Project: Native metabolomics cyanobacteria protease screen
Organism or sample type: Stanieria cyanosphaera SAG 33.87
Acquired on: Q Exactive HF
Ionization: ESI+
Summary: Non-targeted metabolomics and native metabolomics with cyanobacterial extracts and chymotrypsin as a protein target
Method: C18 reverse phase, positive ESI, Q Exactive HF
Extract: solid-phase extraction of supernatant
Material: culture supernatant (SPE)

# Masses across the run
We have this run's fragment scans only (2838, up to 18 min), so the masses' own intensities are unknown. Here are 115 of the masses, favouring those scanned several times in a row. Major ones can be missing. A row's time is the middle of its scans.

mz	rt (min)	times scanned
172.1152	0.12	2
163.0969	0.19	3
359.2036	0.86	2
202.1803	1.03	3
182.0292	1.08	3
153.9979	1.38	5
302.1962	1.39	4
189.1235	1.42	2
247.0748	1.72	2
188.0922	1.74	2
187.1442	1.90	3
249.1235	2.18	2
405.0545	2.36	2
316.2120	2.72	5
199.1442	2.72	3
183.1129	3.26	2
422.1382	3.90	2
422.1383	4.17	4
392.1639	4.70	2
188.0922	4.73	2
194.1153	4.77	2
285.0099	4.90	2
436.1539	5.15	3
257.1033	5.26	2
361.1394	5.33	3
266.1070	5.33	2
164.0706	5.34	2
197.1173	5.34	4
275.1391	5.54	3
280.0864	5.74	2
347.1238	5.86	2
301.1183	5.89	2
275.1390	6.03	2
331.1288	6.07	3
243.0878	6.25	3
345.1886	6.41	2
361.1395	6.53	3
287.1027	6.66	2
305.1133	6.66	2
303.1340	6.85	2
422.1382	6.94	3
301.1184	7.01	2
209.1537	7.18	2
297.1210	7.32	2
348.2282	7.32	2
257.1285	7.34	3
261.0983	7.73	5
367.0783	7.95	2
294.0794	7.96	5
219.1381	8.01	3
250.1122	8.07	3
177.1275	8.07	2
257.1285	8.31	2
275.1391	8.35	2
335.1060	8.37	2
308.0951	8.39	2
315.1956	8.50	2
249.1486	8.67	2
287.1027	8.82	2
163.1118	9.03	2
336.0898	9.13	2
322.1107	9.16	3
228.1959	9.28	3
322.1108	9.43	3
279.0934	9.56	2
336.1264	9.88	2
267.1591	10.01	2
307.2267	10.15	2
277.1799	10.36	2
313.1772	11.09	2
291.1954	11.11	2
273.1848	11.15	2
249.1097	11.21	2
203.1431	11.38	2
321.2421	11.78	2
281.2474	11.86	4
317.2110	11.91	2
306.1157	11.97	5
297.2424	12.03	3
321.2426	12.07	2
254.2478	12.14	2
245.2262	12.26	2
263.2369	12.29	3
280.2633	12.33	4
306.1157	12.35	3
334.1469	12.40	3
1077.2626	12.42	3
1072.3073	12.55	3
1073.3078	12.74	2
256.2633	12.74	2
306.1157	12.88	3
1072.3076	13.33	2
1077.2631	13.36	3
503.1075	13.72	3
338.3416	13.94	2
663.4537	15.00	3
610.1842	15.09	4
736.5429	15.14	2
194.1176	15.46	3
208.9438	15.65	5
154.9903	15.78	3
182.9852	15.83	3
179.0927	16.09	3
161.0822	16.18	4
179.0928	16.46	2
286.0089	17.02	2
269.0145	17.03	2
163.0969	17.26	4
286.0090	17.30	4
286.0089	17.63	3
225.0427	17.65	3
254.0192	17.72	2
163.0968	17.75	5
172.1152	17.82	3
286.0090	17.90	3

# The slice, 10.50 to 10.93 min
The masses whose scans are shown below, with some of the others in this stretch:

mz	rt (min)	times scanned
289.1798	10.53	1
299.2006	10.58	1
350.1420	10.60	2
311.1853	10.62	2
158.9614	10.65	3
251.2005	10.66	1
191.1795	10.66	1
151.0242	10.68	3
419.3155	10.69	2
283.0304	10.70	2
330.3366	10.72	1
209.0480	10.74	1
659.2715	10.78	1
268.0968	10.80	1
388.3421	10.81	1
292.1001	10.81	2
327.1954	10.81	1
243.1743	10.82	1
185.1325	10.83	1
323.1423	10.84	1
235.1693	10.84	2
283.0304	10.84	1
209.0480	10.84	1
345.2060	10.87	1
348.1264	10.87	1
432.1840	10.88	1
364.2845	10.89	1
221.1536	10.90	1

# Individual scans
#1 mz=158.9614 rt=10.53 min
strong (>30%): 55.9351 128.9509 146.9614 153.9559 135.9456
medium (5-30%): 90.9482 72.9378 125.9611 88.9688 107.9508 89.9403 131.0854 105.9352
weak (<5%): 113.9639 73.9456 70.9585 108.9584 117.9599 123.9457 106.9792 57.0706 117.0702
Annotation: Likely salt cluster ion. Estimated probability 0.80.

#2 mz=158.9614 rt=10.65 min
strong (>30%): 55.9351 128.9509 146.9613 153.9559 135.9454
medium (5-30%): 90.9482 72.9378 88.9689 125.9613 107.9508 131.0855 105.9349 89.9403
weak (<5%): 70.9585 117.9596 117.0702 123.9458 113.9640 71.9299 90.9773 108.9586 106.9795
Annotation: Likely salt cluster ion. Estimated probability 0.80.

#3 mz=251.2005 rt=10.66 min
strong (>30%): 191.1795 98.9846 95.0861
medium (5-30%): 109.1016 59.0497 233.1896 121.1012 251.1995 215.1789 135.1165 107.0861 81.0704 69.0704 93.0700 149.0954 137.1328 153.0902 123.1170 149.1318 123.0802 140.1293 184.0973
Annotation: Tentatively Sclareolide, CC1(C)CCCC2(C)C1CCC1(C)OC(=O)CC12 (C16H26O2, [M+H]+). Estimated probability 0.64. Likely class: Naphthofurans.
Structure candidates for C16H26O2 [M+H]+, most likely first: Sclareolide, CC1(C)CCCC2(C)C1CCC1(C)OC(=O)CC12: 64% | CC1CCC2C(C)(C)CCCC23OC(=O)CC13C: 7% | CC1CC2C(C)(C)CCCC2(C)C2CC(=O)OC12: 6% | CC1CCC2C(C)(C)CCCC23CC(=O)OC13C: 5% | CC1CCCC2(C)C1CCC(C)C21CCC(=O)O1: 3% | none of these: 15%
Peak formulas, by exact mass: 59.0497 C3H7O+ (loss of C13H20O) | 69.0704 C5H9+ (loss of C11H18O2) | 81.0704 C6H9+ (loss of C10H18O2) | 93.0700 C7H9+ (loss of C9H18O2) | 95.0861 C7H11+ (loss of C9H16O2) | 107.0861 C8H11+ (loss of C8H16O2) | 109.1016 C8H13+ (loss of C8H14O2) | 121.1012 C9H13+ (loss of C7H14O2) | 123.0802 C8H11O+ (loss of C8H16O) | 123.1170 C9H15+ (loss of C7H12O2) | 135.1165 C10H15+ (loss of C6H12O2) | 137.1328 C10H17+ (loss of C6H10O2) | 191.1795 C14H23+ (loss of C2H4O2) | 251.1995 C16H27O2+ precursor

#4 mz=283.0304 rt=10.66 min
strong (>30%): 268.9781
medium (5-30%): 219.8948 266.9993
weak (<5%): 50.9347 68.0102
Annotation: Likely inorganic or metal-containing ion. Estimated probability 0.65.

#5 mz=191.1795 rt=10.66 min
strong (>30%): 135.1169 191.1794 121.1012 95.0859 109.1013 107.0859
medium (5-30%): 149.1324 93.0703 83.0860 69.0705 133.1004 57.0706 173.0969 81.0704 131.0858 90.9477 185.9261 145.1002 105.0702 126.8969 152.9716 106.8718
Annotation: Composition C14H23+; not identified further. Estimated probability 1.00.
Peak formulas, by exact mass: 57.0706 C4H9+ (loss of C10H14) | 69.0705 C5H9+ (loss of C9H14) | 81.0704 C6H9+ (loss of C8H14) | 83.0860 C6H11+ (loss of C8H12) | 93.0703 C7H9+ (loss of C7H14) | 95.0859 C7H11+ (loss of C7H12) | 105.0702 C8H9+ (loss of C6H14) | 107.0859 C8H11+ (loss of C6H12) | 109.1013 C8H13+ (loss of C6H10) | 121.1012 C9H13+ (loss of C5H10) | 135.1169 C10H15+ (loss of C4H8) | 149.1324 C11H17+ (loss of C3H6) | 191.1794 C14H23+ precursor

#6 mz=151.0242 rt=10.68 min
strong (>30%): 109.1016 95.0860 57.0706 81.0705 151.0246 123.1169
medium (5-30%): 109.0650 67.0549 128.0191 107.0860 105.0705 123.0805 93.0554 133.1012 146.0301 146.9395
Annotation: No formula scored well. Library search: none.

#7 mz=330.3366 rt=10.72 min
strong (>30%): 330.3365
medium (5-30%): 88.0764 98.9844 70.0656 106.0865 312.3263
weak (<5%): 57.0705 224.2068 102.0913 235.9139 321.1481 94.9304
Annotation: Composition C20H44NO2+; not identified further. Estimated probability 1.00.
Peak formulas, by exact mass: 57.0705 C4H9+ | 312.3263 C20H42NO+ (loss of H2O) | 330.3365 C20H44NO2+ precursor

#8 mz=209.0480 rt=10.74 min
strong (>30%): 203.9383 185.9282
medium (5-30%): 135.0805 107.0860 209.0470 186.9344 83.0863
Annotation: Likely inorganic or metal-containing ion. This scan alone may not settle the call. Estimated probability 0.78.

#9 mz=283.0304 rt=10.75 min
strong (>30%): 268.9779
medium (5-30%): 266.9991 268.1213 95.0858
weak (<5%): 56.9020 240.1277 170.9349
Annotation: Likely inorganic or metal-containing ion. This scan alone may not settle the call. Estimated probability 0.78.

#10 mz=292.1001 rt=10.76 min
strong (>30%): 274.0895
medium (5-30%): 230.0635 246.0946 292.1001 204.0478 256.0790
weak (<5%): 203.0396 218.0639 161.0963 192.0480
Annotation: C15H18NO3S+; most likely C15H17NO3S as [M+H]+. No structure assigned. Estimated probability 0.98.
Peak formulas, by exact mass: 204.0478 C11H10NOS+ (loss of C4H8O2) | 230.0635 C13H12NOS+ (loss of C2H6O2) | 246.0946 C14H16NOS+ (loss of CH2O2) | 256.0790 C15H14NOS+ (loss of 2 H2O) | 274.0895 C15H16NO2S+ (loss of H2O) | 292.1001 C15H18NO3S+ precursor

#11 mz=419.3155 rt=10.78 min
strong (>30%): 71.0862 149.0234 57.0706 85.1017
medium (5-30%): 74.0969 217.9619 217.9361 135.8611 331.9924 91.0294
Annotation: By mass alone: 91.0294 C5H3N2+, 85.1017 C6H13+, 74.0969 C4H12N+, 71.0862 C5H11+. No formula scored well. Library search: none.

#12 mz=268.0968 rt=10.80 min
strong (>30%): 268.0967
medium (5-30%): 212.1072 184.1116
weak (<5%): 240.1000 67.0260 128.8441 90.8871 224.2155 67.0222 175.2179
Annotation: Composition C16H14NO3+; not identified further. Estimated probability 0.95. Likely class: Coumarins and derivatives. This scan alone may not settle the call.
Peak formulas, by exact mass: 184.1116 C13H14N+ (loss of C3O3) | 212.1072 C14H14NO+ (loss of C2O2) | 268.0967 C16H14NO3+ precursor

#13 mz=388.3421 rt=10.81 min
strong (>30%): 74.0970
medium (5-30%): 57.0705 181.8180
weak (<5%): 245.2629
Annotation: Composition C22H46NO4+; not identified further. Estimated probability 0.95.
Peak formulas, by exact mass: 57.0705 C4H9+ | 74.0970 C4H12N+

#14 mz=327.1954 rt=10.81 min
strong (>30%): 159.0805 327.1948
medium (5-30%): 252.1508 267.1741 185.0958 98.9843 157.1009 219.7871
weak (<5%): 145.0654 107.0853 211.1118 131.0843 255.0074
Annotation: Tentative composition C21H27O3+. Estimated probability 0.89.
Structure candidates, most likely first: C#CCOc1ccc2c(c1)C1(C)CCCC(C)(C(=O)OC)C1CC2 as [M+H]+: 7% | Benthaminin 1, COC(=O)C1(C)CCCC2(C)c3cc4occc4c(C)c3CCC12 as [M+H]+: 6% | C=C(C)c1ccc2c(c1)C(=O)CC1C(C)(C(=O)OC)CCCC21C as [M+H]+ (in silico): 6% | Methyl 15-hydroxy-7-oxodehydroabietate, COC(=O)C1(C)CCCC2(C)c3ccc(C(C)(C)O)cc3C(=O)CC12 as [M+H-H2O]+: 6% | COC(=O)C1(C)CCCC2(C)c3ccc(C=CC=O)cc3CCC12 as [M+H]+: 4% | none of these: 71%
Peak formulas, by exact mass: 145.0654 C10H9O+ (loss of C11H18O2) | 157.1009 C12H13+ (loss of C9H14O3) | 159.0805 C11H11O+ (loss of C10H16O2) | 185.0958 C13H13O+ (loss of C8H14O2) | 252.1508 C18H20O+• | 267.1741 C19H23O+ (loss of C2H4O2) | 327.1948 C21H27O3+ precursor

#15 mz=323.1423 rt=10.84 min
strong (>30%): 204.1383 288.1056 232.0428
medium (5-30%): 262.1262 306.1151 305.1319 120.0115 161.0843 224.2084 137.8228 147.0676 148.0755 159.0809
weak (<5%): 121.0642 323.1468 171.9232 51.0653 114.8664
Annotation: Tentative composition C16H23N2O3S+. Estimated probability 0.79.
Peak formulas, by exact mass: 120.0115 C3H6NO2S+ | 121.0642 C8H9O+ | 148.0755 C9H10NO+ (loss of C7H13NO2S) | 159.0809 C11H11O+ (loss of C5H12N2O2S) | 204.1383 C13H18NO+ (loss of C3H5NO2S) | 262.1262 C15H20NOS+ (loss of CH3NO2) | 288.1056 C16H18NO2S+ (loss of H2O + NH3) | 305.1319 C16H21N2O2S+ (loss of H2O) | 323.1468 C16H23N2O3S+ precursor

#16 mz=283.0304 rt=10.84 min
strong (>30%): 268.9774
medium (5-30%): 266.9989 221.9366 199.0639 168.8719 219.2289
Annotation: Likely inorganic or metal-containing ion. Estimated probability 0.65.

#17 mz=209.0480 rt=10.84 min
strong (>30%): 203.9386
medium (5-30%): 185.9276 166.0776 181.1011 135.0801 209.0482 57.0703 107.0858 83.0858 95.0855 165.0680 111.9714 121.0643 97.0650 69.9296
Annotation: Likely inorganic or metal-containing ion. This scan alone may not settle the call. Estimated probability 0.78.

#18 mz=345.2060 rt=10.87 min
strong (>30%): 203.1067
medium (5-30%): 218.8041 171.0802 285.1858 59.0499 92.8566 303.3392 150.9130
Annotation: C21H29O4+; most likely C21H28O4 as [M+H]+. No structure assigned. Estimated probability 0.94. Likely class: Prenol lipids.
Structure candidates for C21H28O4 [M+H]+, most likely first: Methyl 15-hydroxy-7-oxodehydroabietate, COC(=O)C1(C)CCCC2(C)c3ccc(C(C)(C)O)cc3C(=O)CC12: 38% | COC(=O)C1(C)CCCC2(C)c3cc(OC)c(C(C)=O)cc3CCC12: 27% | COC(=O)C1(C)CCCC2(C)c3cc(O)c(C(C)C)cc3C(=O)CC12: 5% | none of these: 30%
Peak formulas, by exact mass: 59.0499 C3H7O+ | 171.0802 C12H11O+ (loss of C9H18O3) | 203.1067 C13H15O2+ (loss of C8H14O2) | 285.1858 C19H25O2+ (loss of C2H4O2)

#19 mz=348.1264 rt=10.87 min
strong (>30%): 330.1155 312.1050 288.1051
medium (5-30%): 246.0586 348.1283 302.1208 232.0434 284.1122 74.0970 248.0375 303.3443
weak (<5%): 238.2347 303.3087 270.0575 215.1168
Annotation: Tentative composition C18H22NO4S+.

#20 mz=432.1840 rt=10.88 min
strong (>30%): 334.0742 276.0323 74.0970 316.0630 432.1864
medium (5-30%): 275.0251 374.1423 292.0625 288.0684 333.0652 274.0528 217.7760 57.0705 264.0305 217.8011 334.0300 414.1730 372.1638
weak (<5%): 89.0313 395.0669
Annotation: By mass alone: 74.0970 C4H12N+, 57.0705 C4H9+. No formula scored well. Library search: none.

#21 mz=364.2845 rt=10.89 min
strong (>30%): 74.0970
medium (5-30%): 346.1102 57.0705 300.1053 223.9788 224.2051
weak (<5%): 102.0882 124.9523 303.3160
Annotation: Composition C22H38NO3+; not identified further. Estimated probability 0.96.
Structure candidates for C22H37NO3 [M+H]+, most likely first: 4-[11-(butylamino)undecoxy]benzoic acid, CCCCNCCCCCCCCCCCOc1ccc(C(=O)O)cc1: 12% | none of these: 88%
Peak formulas, by exact mass: 57.0705 C4H9+ | 74.0970 C4H12N+

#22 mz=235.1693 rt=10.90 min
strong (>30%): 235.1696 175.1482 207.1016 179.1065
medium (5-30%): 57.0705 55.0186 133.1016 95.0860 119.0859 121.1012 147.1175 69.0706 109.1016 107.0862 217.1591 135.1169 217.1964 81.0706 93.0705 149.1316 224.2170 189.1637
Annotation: C15H23O2+; most likely C15H22O2 as [M+H]+. No structure assigned. Estimated probability 0.72.
Peak formulas, by exact mass: 55.0186 C3H3O+ (loss of C12H20O) | 57.0705 C4H9+ (loss of C11H14O2) | 69.0706 C5H9+ (loss of C10H14O2) | 81.0706 C6H9+ (loss of C9H14O2) | 93.0705 C7H9+ (loss of C8H14O2) | 95.0860 C7H11+ (loss of C8H12O2) | 107.0862 C8H11+ (loss of C7H12O2) | 109.1016 C8H13+ (loss of C7H10O2) | 119.0859 C9H11+ (loss of C6H12O2) | 121.1012 C9H13+ (loss of C6H10O2) | 133.1016 C10H13+ (loss of C5H10O2) | 135.1169 C10H15+ (loss of C5H8O2) | 147.1175 C11H15+ (loss of C4H8O2) | 175.1482 C13H19+ (loss of C2H4O2) | 179.1065 C11H15O2+ (loss of C4H8) | 189.1637 C14H21+ (loss of CH2O2) | 217.1591 C15H21O+ (loss of H2O) | 235.1696 C15H23O2+ precursor

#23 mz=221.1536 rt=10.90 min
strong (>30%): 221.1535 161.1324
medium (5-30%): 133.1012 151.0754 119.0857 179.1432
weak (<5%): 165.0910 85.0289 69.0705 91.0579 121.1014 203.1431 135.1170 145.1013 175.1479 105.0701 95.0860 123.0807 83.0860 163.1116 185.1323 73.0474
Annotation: Composition C14H21O2+; not identified further. Estimated probability 1.00.
Peak formulas, by exact mass: 69.0705 C5H9+ (loss of C9H12O2) | 83.0860 C6H11+ (loss of C8H10O2) | 85.0289 C4H5O2+ (loss of C10H16) | 95.0860 C7H11+ (loss of C7H10O2) | 105.0701 C8H9+ (loss of C6H12O2) | 119.0857 C9H11+ (loss of C5H10O2) | 121.1014 C9H13+ (loss of C5H8O2) | 123.0807 C8H11O+ (loss of C6H10O) | 133.1012 C10H13+ (loss of C4H8O2) | 135.1170 C10H15+ (loss of C4H6O2) | 145.1013 C11H13+ (loss of C3H8O2) | 151.0754 C9H11O2+ (loss of C5H10) | 161.1324 C12H17+ (loss of C2H4O2) | 163.1116 C11H15O+ (loss of C3H6O) | 165.0910 C10H13O2+ (loss of C4H8) | 175.1479 C13H19+ (loss of CH2O2) | 179.1432 C12H19O+ (loss of C2H2O) | 185.1323 C14H17+ (loss of 2 H2O) | 203.1431 C14H19O+ (loss of H2O) | 221.1535 C14H21O2+ precursor

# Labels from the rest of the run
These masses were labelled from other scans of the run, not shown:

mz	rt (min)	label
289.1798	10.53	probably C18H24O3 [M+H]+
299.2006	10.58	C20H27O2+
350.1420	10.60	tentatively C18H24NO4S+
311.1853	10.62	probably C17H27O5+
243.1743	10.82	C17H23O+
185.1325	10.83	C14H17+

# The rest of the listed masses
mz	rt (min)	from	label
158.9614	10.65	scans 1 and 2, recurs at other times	probably a salt cluster ion (perhaps background, or a peak's tail)
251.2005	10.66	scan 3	tentatively Sclareolide, C16H26O2 [M+H]+
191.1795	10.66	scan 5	C14H23+
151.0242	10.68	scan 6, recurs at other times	unknown (perhaps background, or a peak's tail)
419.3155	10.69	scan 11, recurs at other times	unknown (perhaps background, or a peak's tail)
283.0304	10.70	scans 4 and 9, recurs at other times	probably an inorganic or metal-containing ion (perhaps background, or a peak's tail)
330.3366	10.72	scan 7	C20H44NO2+
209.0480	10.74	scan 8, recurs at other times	probably an inorganic or metal-containing ion (perhaps background, or a peak's tail)
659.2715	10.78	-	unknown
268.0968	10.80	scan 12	probably C16H14NO3+
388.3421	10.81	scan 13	C22H46NO4+
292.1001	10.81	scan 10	probably C15H17NO3S [M+H]+
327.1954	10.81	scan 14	tentatively C21H27O3+
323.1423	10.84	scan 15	tentatively C16H23N2O3S+
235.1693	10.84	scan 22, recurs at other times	probably C15H22O2 [M+H]+ (perhaps background, or a peak's tail)
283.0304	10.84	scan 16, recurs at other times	probably an inorganic or metal-containing ion (perhaps background, or a peak's tail)
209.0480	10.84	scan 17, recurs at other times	probably an inorganic or metal-containing ion (perhaps background, or a peak's tail)
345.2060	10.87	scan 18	probably C21H28O4 [M+H]+
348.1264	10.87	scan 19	tentatively C18H22NO4S+
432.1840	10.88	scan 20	unknown
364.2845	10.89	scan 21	C22H38NO3+
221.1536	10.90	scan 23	C14H21O2+